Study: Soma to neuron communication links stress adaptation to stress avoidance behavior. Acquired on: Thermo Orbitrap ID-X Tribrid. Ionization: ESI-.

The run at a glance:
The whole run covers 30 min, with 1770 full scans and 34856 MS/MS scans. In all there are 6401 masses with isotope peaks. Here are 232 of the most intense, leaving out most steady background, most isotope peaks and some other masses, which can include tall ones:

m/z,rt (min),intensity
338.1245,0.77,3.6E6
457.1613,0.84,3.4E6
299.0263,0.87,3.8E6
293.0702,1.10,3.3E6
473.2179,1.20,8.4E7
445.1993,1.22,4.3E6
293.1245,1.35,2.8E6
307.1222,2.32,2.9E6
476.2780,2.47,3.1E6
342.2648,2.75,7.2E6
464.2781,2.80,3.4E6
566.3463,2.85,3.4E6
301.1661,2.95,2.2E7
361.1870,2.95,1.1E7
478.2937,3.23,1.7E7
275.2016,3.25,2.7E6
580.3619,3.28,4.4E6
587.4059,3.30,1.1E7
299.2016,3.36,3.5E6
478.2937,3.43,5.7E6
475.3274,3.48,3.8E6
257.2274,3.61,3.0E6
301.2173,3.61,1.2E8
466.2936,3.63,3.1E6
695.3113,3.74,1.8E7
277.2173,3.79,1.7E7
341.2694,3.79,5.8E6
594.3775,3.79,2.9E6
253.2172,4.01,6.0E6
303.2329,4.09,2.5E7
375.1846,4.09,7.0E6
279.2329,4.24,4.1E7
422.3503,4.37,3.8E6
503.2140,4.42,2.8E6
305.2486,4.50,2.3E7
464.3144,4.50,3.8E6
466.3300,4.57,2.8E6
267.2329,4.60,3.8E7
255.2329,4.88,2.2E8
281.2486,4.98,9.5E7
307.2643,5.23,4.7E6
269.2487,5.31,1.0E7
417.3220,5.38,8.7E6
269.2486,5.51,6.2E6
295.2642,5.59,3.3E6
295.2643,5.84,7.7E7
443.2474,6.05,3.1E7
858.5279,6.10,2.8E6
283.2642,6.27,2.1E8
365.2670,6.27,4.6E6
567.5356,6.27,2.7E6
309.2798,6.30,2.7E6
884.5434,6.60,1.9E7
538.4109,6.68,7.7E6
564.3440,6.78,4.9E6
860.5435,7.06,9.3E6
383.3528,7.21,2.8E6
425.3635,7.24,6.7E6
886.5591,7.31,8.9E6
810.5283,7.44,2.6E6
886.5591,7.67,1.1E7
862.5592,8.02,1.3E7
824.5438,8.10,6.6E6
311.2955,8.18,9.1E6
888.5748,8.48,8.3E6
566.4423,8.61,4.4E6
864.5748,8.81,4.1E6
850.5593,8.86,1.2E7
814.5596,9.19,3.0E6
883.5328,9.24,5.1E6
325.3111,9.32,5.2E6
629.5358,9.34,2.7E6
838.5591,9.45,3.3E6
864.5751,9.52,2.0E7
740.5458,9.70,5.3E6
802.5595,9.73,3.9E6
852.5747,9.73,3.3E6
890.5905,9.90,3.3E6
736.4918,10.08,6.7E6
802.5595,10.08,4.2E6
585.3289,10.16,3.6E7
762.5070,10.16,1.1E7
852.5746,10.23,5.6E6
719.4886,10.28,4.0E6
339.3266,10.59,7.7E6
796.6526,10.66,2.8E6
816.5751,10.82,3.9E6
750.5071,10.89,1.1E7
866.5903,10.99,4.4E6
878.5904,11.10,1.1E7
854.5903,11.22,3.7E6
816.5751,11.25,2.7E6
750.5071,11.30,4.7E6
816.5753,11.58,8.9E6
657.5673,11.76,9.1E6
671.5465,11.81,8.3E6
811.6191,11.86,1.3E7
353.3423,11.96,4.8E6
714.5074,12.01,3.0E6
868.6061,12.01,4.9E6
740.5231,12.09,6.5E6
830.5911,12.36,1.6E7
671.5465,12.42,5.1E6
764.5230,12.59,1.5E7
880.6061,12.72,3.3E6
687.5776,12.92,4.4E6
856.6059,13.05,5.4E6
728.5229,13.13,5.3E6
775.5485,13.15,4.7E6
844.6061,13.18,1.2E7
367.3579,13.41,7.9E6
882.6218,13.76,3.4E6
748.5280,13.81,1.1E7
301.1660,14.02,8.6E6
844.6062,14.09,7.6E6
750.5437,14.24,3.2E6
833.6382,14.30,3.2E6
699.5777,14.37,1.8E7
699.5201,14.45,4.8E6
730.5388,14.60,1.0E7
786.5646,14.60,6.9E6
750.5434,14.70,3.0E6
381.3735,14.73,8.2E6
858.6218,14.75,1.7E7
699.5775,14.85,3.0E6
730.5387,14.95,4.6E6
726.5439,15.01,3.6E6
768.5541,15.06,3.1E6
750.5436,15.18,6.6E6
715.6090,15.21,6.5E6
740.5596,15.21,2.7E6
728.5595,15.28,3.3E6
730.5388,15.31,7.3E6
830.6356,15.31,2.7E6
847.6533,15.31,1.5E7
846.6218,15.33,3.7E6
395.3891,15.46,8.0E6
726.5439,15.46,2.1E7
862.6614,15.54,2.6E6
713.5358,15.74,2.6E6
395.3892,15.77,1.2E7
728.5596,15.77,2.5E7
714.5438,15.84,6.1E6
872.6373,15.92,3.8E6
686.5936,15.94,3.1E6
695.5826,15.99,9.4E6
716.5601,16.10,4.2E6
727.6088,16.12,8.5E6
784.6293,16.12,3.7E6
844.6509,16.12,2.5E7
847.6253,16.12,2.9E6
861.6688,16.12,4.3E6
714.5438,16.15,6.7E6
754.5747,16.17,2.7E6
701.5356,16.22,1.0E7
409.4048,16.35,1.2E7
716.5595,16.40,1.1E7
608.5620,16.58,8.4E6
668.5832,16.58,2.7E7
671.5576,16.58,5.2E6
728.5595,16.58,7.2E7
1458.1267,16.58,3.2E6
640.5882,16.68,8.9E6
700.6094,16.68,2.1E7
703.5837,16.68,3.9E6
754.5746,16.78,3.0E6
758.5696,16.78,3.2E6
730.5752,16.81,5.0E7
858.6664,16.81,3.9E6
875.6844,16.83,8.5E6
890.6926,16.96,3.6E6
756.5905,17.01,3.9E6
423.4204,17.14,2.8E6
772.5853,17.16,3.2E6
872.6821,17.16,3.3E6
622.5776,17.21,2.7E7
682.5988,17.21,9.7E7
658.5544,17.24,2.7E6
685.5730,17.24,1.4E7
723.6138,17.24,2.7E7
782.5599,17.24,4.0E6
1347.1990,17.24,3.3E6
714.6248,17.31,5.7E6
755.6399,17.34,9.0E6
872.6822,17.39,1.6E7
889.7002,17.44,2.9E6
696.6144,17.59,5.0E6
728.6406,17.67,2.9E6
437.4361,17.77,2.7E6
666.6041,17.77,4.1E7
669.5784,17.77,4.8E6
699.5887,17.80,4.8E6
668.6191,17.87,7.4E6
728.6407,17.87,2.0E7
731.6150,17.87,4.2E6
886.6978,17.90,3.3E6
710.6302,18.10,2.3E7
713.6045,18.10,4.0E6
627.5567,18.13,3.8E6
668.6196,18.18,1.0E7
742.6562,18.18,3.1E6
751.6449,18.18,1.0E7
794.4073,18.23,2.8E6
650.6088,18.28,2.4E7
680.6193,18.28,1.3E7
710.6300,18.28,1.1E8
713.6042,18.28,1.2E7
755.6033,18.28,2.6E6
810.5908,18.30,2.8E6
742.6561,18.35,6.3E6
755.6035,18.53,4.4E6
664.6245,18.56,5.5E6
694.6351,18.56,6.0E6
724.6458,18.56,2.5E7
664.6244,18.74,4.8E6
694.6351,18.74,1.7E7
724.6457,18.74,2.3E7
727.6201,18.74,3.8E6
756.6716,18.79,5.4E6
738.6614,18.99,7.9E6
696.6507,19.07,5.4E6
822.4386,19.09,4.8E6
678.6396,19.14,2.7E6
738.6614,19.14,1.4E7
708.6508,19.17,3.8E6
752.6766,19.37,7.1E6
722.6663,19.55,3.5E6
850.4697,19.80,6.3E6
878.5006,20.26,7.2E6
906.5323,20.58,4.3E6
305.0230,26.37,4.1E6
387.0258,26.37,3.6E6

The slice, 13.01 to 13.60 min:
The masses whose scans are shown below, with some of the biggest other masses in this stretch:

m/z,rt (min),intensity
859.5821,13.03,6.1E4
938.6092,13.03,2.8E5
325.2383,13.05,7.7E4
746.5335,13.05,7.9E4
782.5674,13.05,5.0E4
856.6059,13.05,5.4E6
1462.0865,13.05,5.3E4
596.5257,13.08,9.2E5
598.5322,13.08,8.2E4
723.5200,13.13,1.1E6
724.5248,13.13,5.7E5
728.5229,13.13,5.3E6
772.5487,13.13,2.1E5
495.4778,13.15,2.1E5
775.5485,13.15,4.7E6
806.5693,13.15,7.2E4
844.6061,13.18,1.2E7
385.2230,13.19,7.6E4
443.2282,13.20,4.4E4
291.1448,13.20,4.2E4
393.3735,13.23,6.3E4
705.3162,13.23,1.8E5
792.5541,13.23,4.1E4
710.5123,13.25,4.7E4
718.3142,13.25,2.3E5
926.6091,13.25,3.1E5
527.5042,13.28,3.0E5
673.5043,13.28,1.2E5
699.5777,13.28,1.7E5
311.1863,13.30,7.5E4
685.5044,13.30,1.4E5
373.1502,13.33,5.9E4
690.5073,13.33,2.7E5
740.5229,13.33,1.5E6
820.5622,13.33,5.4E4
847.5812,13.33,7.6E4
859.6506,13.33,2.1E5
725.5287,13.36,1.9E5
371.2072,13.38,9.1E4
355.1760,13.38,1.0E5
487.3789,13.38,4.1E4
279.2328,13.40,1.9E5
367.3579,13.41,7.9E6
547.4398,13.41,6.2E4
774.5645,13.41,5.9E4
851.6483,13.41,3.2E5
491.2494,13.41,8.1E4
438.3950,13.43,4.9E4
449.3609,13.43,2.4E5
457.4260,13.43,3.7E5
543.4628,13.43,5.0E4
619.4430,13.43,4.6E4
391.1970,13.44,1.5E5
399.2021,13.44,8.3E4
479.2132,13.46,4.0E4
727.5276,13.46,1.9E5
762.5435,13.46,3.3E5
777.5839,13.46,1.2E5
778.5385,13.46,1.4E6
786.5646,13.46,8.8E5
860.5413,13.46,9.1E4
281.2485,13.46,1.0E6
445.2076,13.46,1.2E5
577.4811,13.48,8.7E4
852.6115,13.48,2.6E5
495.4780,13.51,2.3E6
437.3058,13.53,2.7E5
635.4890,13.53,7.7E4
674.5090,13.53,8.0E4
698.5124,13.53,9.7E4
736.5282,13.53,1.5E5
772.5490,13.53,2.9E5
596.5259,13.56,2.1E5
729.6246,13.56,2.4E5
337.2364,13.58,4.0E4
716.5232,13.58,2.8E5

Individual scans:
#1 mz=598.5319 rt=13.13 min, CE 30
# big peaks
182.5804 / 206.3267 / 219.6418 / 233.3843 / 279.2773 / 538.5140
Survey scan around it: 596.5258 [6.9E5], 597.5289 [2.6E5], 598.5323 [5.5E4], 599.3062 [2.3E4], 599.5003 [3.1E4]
Ion formula probably C36H70NO5-. What was isolated is the M+2 isotope of that ion.

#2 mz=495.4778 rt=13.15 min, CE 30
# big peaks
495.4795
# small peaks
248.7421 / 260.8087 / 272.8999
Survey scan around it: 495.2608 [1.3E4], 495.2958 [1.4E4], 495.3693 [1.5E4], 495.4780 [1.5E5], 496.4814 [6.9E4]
Ion formula probably C32H63O3-.

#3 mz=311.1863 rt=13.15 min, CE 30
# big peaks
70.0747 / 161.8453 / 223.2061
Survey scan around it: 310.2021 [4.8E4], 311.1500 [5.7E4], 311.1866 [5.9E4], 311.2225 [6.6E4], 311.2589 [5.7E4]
Ion formula probably C17H27O5-. The spectrum may be mixed.

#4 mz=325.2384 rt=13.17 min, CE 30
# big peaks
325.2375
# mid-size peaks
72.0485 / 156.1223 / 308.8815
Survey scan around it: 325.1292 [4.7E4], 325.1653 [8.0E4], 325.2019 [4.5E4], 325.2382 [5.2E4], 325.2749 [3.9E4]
Ion formula probably C19H33O4-. This scan alone may not settle the call. The spectrum may be mixed.

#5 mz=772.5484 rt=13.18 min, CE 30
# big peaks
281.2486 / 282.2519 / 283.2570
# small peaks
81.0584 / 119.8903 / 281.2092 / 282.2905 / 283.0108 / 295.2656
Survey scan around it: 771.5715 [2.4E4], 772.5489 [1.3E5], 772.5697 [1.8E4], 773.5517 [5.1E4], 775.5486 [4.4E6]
Ion formula probably C42H79NO9P-.

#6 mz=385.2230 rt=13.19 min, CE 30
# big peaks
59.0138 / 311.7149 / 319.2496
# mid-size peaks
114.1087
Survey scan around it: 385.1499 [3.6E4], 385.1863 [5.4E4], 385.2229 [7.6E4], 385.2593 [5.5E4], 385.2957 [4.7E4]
Ion formula probably C20H33O7-. The spectrum may be mixed.

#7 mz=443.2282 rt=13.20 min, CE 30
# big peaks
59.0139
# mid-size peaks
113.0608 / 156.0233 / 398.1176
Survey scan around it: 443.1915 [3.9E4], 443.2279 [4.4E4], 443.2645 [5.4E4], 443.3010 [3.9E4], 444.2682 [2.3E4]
Ion formula probably C22H35O9-. This ion alone may not settle the call. The spectrum may be mixed.

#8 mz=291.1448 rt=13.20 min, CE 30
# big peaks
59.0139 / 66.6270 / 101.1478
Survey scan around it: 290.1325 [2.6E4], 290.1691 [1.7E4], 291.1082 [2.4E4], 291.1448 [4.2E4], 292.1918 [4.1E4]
The ion is C13H23O7-. This ion alone may not settle the call.

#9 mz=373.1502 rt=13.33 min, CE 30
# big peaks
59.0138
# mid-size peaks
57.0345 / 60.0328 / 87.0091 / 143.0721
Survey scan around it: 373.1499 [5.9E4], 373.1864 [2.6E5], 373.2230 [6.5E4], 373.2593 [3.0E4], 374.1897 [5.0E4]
Assigned product ions: 143.0721 C7H11O3-, 87.0091 C3H3O3-, 59.0138 C2H3O2-, 57.0345 C3H5O-. The ion is C17H25O9-.

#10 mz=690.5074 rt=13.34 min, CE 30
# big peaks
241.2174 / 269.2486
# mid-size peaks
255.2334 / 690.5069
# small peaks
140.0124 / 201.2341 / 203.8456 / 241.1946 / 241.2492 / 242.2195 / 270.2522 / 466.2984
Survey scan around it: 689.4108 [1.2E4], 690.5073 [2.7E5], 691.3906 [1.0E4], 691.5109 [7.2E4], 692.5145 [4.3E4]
Assigned ions: 269.2486 C17H33O2-, 255.2334 C16H31O2-, 241.2174 C15H29O2-. phosphatidylethanolamine; PE 15:0_17:0; C37H74NO8P; [M-H]-.

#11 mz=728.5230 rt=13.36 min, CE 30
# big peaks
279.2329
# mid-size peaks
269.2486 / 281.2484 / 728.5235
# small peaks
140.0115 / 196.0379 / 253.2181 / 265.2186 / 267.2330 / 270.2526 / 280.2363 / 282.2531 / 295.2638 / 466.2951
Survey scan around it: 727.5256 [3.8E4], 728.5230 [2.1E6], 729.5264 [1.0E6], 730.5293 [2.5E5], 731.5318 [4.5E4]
Peaks explained: 466.2951 C22H45NO7P-, 281.2484 C18H33O2-, 279.2329 C18H31O2-, 269.2486 C17H33O2-, 267.2330 C17H31O2-, 140.0115 C2H7NO4P-. Lipid: PE 17:0_18:2 (C40H76NO8P, [M-H]-). Chain lengths come from the fragments; sn-positions and double-bond positions are open.

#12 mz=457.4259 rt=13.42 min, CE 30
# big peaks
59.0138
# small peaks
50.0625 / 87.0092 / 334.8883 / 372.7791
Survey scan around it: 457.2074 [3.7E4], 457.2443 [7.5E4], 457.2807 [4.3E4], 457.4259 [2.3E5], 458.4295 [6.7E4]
Peaks explained: 87.0092 C3H3O3-, 59.0138 C2H3O2-. The ion is C28H57O4-.

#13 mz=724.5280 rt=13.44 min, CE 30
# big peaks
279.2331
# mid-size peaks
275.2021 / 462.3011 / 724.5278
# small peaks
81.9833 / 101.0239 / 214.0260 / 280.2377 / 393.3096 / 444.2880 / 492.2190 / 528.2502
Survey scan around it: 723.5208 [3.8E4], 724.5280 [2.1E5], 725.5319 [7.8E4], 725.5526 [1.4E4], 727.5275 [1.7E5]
Fragment formulas: 279.2331 C18H31O2-, 275.2021 C18H27O2-. C41H75NO7P-; most likely C41H76NO7P as [M-H]-. No structure assigned. Likely class: Glycerophospholipids.

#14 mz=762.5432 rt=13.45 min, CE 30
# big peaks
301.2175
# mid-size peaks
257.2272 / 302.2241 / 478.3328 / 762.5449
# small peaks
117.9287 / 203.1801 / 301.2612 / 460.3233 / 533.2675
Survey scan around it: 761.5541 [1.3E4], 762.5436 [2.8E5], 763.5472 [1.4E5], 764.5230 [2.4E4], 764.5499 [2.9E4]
Peaks explained: 301.2175 C20H29O2-, 257.2272 C19H29-. C44H77NO7P-; most likely C44H78NO7P as [M-H]-. No structure assigned. Likely class: Glycerophospholipids.

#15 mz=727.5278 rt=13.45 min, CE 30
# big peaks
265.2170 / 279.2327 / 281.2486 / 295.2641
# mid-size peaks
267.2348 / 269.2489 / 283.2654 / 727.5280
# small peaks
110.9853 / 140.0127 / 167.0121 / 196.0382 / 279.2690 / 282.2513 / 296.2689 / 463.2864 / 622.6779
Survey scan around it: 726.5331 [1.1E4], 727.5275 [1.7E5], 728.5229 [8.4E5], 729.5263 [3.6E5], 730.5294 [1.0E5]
Fragments: 281.2486 C18H33O2-, 279.2327 C18H31O2-. C41H76O8P-; most likely C41H77O8P as [M-H]-. No structure assigned. Likely class: Glycerophospholipids.
Chance of each structure for C41H77O8P [M-H]-:
CCCCCC=CCC=CCCCCCCCCCC(=O)OC(COC(=O)CCCCCCCCCCCCCCCC)COP(=O)(O)OC, p=10%
CCCCCCCCC=CCCCCCCCC(=O)OCC(COP(=O)(O)OC)OC(=O)CCCCCCCC=CCCCCCCCCC, p=8%
CCCCC=CCC=CCCCCCCCC(=O)OC(COC(=O)CCCCCCCCCCCCCCCCCC)COP(=O)(O)OCC, p=6%
CCCCC=CCC=CCCCCCCCC(=O)OC(COC(=O)CCCCCCCCCCCCCCCCCCC)COP(=O)(O)OC, p=4%
other, p=72%

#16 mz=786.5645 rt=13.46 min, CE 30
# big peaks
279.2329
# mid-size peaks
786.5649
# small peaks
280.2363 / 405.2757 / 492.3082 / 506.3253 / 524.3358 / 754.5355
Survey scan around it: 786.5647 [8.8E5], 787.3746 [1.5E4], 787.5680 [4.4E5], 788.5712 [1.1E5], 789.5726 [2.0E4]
C43H81NO9P-; most likely C43H82NO9P as [M-H]-. No structure assigned. Likely class: Glycerophospholipids.

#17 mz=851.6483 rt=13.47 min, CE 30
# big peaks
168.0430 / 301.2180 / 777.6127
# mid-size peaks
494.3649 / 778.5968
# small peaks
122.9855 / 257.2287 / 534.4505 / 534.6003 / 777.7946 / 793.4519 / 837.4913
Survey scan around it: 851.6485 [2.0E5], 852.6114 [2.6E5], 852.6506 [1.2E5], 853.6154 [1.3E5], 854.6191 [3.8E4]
Fragments: 777.6127 C42H86N2O8P-, 168.0430 C4H11NO4P-. C45H92N2O10P-; most likely C43H89N2O8P as [M+CH3COO]-. No structure assigned.

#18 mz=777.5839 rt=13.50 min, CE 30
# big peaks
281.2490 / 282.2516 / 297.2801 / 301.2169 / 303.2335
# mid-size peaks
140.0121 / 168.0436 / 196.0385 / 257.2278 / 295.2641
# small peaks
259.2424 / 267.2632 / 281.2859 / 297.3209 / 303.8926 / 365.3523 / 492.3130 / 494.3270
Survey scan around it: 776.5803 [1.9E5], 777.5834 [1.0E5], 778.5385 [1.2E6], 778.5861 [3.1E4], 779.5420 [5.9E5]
C42H83NO9P-; most likely C42H84NO9P as [M-H]-. No structure assigned. Likely class: Glycerophospholipids. What was isolated is the M+1 isotope of that ion.

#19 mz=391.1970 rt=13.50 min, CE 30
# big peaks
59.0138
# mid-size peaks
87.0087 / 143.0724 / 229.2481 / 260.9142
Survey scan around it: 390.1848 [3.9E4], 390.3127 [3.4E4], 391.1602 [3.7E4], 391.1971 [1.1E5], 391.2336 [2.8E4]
Assigned ions: 87.0087 C3H3O3-, 59.0138 C2H3O2-. The ion is C18H31O9-.

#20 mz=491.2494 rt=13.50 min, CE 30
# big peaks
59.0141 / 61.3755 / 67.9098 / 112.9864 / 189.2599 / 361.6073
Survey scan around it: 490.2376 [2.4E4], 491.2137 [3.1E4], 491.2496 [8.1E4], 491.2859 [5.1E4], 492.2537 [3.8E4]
Ion formula probably C23H39O11-. This scan alone may not settle the call. Some main peaks are unassigned, so the spectrum may be mixed. The spectrum may be mixed.

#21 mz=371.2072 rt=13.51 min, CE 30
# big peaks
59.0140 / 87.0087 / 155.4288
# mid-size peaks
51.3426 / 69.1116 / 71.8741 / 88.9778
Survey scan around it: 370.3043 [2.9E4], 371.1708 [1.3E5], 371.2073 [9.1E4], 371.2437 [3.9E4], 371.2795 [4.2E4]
Fragments: 87.0087 C3H3O3-, 59.0140 C2H3O2-. The ion is C19H31O7-. The spectrum may be mixed.

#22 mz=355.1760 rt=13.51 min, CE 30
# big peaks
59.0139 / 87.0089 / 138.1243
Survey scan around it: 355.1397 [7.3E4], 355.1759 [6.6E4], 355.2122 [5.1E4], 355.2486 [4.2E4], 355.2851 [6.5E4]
Fragments: 87.0089 C3H3O3-, 59.0139 C2H3O2-. Ion formula probably C18H27O7-. The spectrum may be mixed.

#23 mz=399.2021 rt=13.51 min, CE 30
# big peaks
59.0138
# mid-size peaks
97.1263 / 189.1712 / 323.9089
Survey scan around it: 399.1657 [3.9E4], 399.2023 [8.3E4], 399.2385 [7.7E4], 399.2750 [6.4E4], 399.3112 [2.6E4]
Ion formula probably C20H31O8-. The spectrum may be mixed.

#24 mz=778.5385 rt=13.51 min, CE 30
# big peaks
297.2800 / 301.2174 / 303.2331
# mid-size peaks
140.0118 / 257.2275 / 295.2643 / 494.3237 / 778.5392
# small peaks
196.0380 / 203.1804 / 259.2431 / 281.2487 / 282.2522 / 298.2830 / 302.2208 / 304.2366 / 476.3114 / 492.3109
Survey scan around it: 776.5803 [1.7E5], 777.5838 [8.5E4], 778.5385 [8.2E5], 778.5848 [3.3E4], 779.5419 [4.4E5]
Peaks explained: 301.2174 C20H29O2-, 297.2800 C19H37O2-. [M-H]- of PE 19:0_20:5, C44H78NO8P (rule-based lipid annotation). Chain lengths come from the fragments; sn-positions and double-bond positions are open.

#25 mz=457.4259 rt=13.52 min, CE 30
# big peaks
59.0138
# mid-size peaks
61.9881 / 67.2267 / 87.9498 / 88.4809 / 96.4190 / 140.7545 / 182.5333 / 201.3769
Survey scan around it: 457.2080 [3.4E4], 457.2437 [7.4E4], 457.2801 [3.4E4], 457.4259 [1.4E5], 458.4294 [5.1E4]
Ion formula probably C28H57O4-. The spectrum may be mixed.

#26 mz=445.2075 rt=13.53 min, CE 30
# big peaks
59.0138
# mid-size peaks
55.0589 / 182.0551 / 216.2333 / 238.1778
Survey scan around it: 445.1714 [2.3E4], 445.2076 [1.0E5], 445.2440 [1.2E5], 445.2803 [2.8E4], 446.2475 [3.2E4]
Ion formula probably C21H33O10-. This scan alone may not settle the call. The spectrum may be mixed.

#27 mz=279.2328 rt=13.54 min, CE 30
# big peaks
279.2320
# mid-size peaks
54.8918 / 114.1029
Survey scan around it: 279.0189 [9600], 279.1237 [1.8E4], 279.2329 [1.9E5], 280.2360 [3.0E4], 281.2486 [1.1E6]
Ion formula probably C18H31O2-. This scan alone may not settle the call.

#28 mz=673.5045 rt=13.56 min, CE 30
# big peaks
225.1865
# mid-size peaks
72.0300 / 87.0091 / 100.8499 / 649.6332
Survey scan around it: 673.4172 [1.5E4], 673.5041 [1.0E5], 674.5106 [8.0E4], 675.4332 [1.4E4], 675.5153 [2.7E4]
Tentative formulas, best first: C41H69O7-, score 0.67. Top candidate: [M-H]- of C41H70O7. Assuming C41H69O7-: fragment formulas: 225.1865 C14H25O2-, 87.0091 C3H3O3-.

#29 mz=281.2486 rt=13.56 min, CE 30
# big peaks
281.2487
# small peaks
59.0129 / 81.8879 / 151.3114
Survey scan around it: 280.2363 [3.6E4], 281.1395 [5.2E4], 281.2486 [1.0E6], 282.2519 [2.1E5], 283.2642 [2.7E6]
Ion formula probably C18H33O2-. This ion alone may not settle the call.

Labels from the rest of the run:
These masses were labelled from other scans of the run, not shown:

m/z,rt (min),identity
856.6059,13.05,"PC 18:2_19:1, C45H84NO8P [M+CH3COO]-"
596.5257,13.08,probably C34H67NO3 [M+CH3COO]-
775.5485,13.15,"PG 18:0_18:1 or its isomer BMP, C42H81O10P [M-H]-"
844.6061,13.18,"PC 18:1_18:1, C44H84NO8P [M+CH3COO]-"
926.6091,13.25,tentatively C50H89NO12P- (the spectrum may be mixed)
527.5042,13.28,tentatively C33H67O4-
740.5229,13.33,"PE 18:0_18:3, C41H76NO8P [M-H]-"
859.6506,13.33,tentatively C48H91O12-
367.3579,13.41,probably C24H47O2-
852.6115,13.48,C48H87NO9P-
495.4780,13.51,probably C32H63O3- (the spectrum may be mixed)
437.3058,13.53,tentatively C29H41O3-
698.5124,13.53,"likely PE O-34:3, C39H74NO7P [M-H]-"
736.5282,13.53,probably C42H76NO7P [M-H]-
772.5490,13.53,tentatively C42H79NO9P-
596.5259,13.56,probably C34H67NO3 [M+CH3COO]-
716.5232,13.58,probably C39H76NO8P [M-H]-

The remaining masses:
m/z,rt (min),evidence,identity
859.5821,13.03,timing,probably [M+NO3]- of the molecule that gives 856.6059 (PC 18:2_19:1)
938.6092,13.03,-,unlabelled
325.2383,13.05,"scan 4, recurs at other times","tentatively C19H33O4- (the spectrum may be mixed) (perhaps background, or a peak's tail)"
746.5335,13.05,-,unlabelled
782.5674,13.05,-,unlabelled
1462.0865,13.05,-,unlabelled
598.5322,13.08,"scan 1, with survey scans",probably an isotope peak of 596.5257
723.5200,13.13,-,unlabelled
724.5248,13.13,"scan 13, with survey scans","probably an isotope peak of 723.5200, and not the ion that its scan alone suggests"
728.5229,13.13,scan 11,"PE 17:0_18:2, C40H76NO8P [M-H]-"
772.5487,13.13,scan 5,tentatively C42H79NO9P-
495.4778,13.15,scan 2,tentatively C32H63O3-
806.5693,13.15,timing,probably [M+Na-2H]- of the molecule that gives 844.6061 (PC 18:1_18:1)
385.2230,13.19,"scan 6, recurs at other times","tentatively C20H33O7- (the spectrum may be mixed) (perhaps background, or a peak's tail)"
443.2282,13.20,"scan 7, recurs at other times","tentatively C22H35O9- (the spectrum may be mixed) (perhaps background, or a peak's tail)"
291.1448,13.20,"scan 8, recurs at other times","probably C13H23O7- (perhaps background, or a peak's tail)"
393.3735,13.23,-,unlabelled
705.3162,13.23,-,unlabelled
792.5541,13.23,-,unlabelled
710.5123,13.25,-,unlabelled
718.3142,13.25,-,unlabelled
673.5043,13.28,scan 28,unlabelled
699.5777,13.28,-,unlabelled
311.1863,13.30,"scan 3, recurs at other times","tentatively C17H27O5- (the spectrum may be mixed) (perhaps background, or a peak's tail)"
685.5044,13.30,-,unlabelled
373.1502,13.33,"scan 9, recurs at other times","C17H25O9- (perhaps background, or a peak's tail)"
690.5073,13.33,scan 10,"PE 15:0_17:0, C37H74NO8P [M-H]-"
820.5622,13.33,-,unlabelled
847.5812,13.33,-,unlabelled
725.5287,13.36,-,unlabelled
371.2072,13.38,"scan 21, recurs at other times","C19H31O7- (the spectrum may be mixed) (perhaps background, or a peak's tail)"
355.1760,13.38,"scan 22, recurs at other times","tentatively C18H27O7- (the spectrum may be mixed) (perhaps background, or a peak's tail)"
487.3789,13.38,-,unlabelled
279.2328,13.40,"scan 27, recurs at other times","tentatively C18H31O2- (perhaps background, or a peak's tail)"
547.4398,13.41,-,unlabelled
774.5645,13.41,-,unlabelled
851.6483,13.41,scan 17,probably C43H89N2O8P [M+CH3COO]-
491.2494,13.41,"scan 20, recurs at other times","tentatively C23H39O11- (the spectrum may be mixed) (perhaps background, or a peak's tail)"
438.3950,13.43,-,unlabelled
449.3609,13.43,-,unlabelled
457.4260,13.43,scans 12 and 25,C28H57O4-
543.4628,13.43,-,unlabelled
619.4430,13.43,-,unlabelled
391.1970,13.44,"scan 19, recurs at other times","C18H31O9- (perhaps background, or a peak's tail)"
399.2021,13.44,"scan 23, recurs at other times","tentatively C20H31O8- (the spectrum may be mixed) (perhaps background, or a peak's tail)"
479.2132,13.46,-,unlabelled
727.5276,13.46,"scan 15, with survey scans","probably an isotope peak of 725.5287, and not the ion that its scan alone suggests"
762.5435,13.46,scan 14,probably C44H78NO7P [M-H]-
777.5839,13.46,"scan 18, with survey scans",probably an isotope peak of 776.5804
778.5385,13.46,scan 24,"PE 19:0_20:5, C44H78NO8P [M-H]-"
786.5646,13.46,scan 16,probably C43H82NO9P [M-H]-
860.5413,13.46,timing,probably [M-H+CH3COONa]- of the molecule that gives 778.5385 (PE 19:0_20:5)
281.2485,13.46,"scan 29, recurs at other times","tentatively C18H33O2- (perhaps background, or a peak's tail)"
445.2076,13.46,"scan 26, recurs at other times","tentatively C21H33O10- (the spectrum may be mixed) (perhaps background, or a peak's tail)"
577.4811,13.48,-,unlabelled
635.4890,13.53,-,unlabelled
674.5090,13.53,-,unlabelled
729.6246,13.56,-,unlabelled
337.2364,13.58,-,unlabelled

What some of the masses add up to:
- At 13.05 min, 2 masses probably come from one molecule, PC 18:2_19:1 (C45H84NO8P): 856.6059 [M+CH3COO]- and 859.5821 [M+NO3]-.
- At 13.18 min, 2 masses probably come from one molecule, PC 18:1_18:1 (C44H84NO8P): 844.6061 [M+CH3COO]- and 806.5693 [M+Na-2H]-.
- At 13.46 min, 2 masses probably come from one molecule, PE 19:0_20:5 (C44H78NO8P): 778.5385 [M-H]- and 860.5413 [M-H+CH3COONa]-.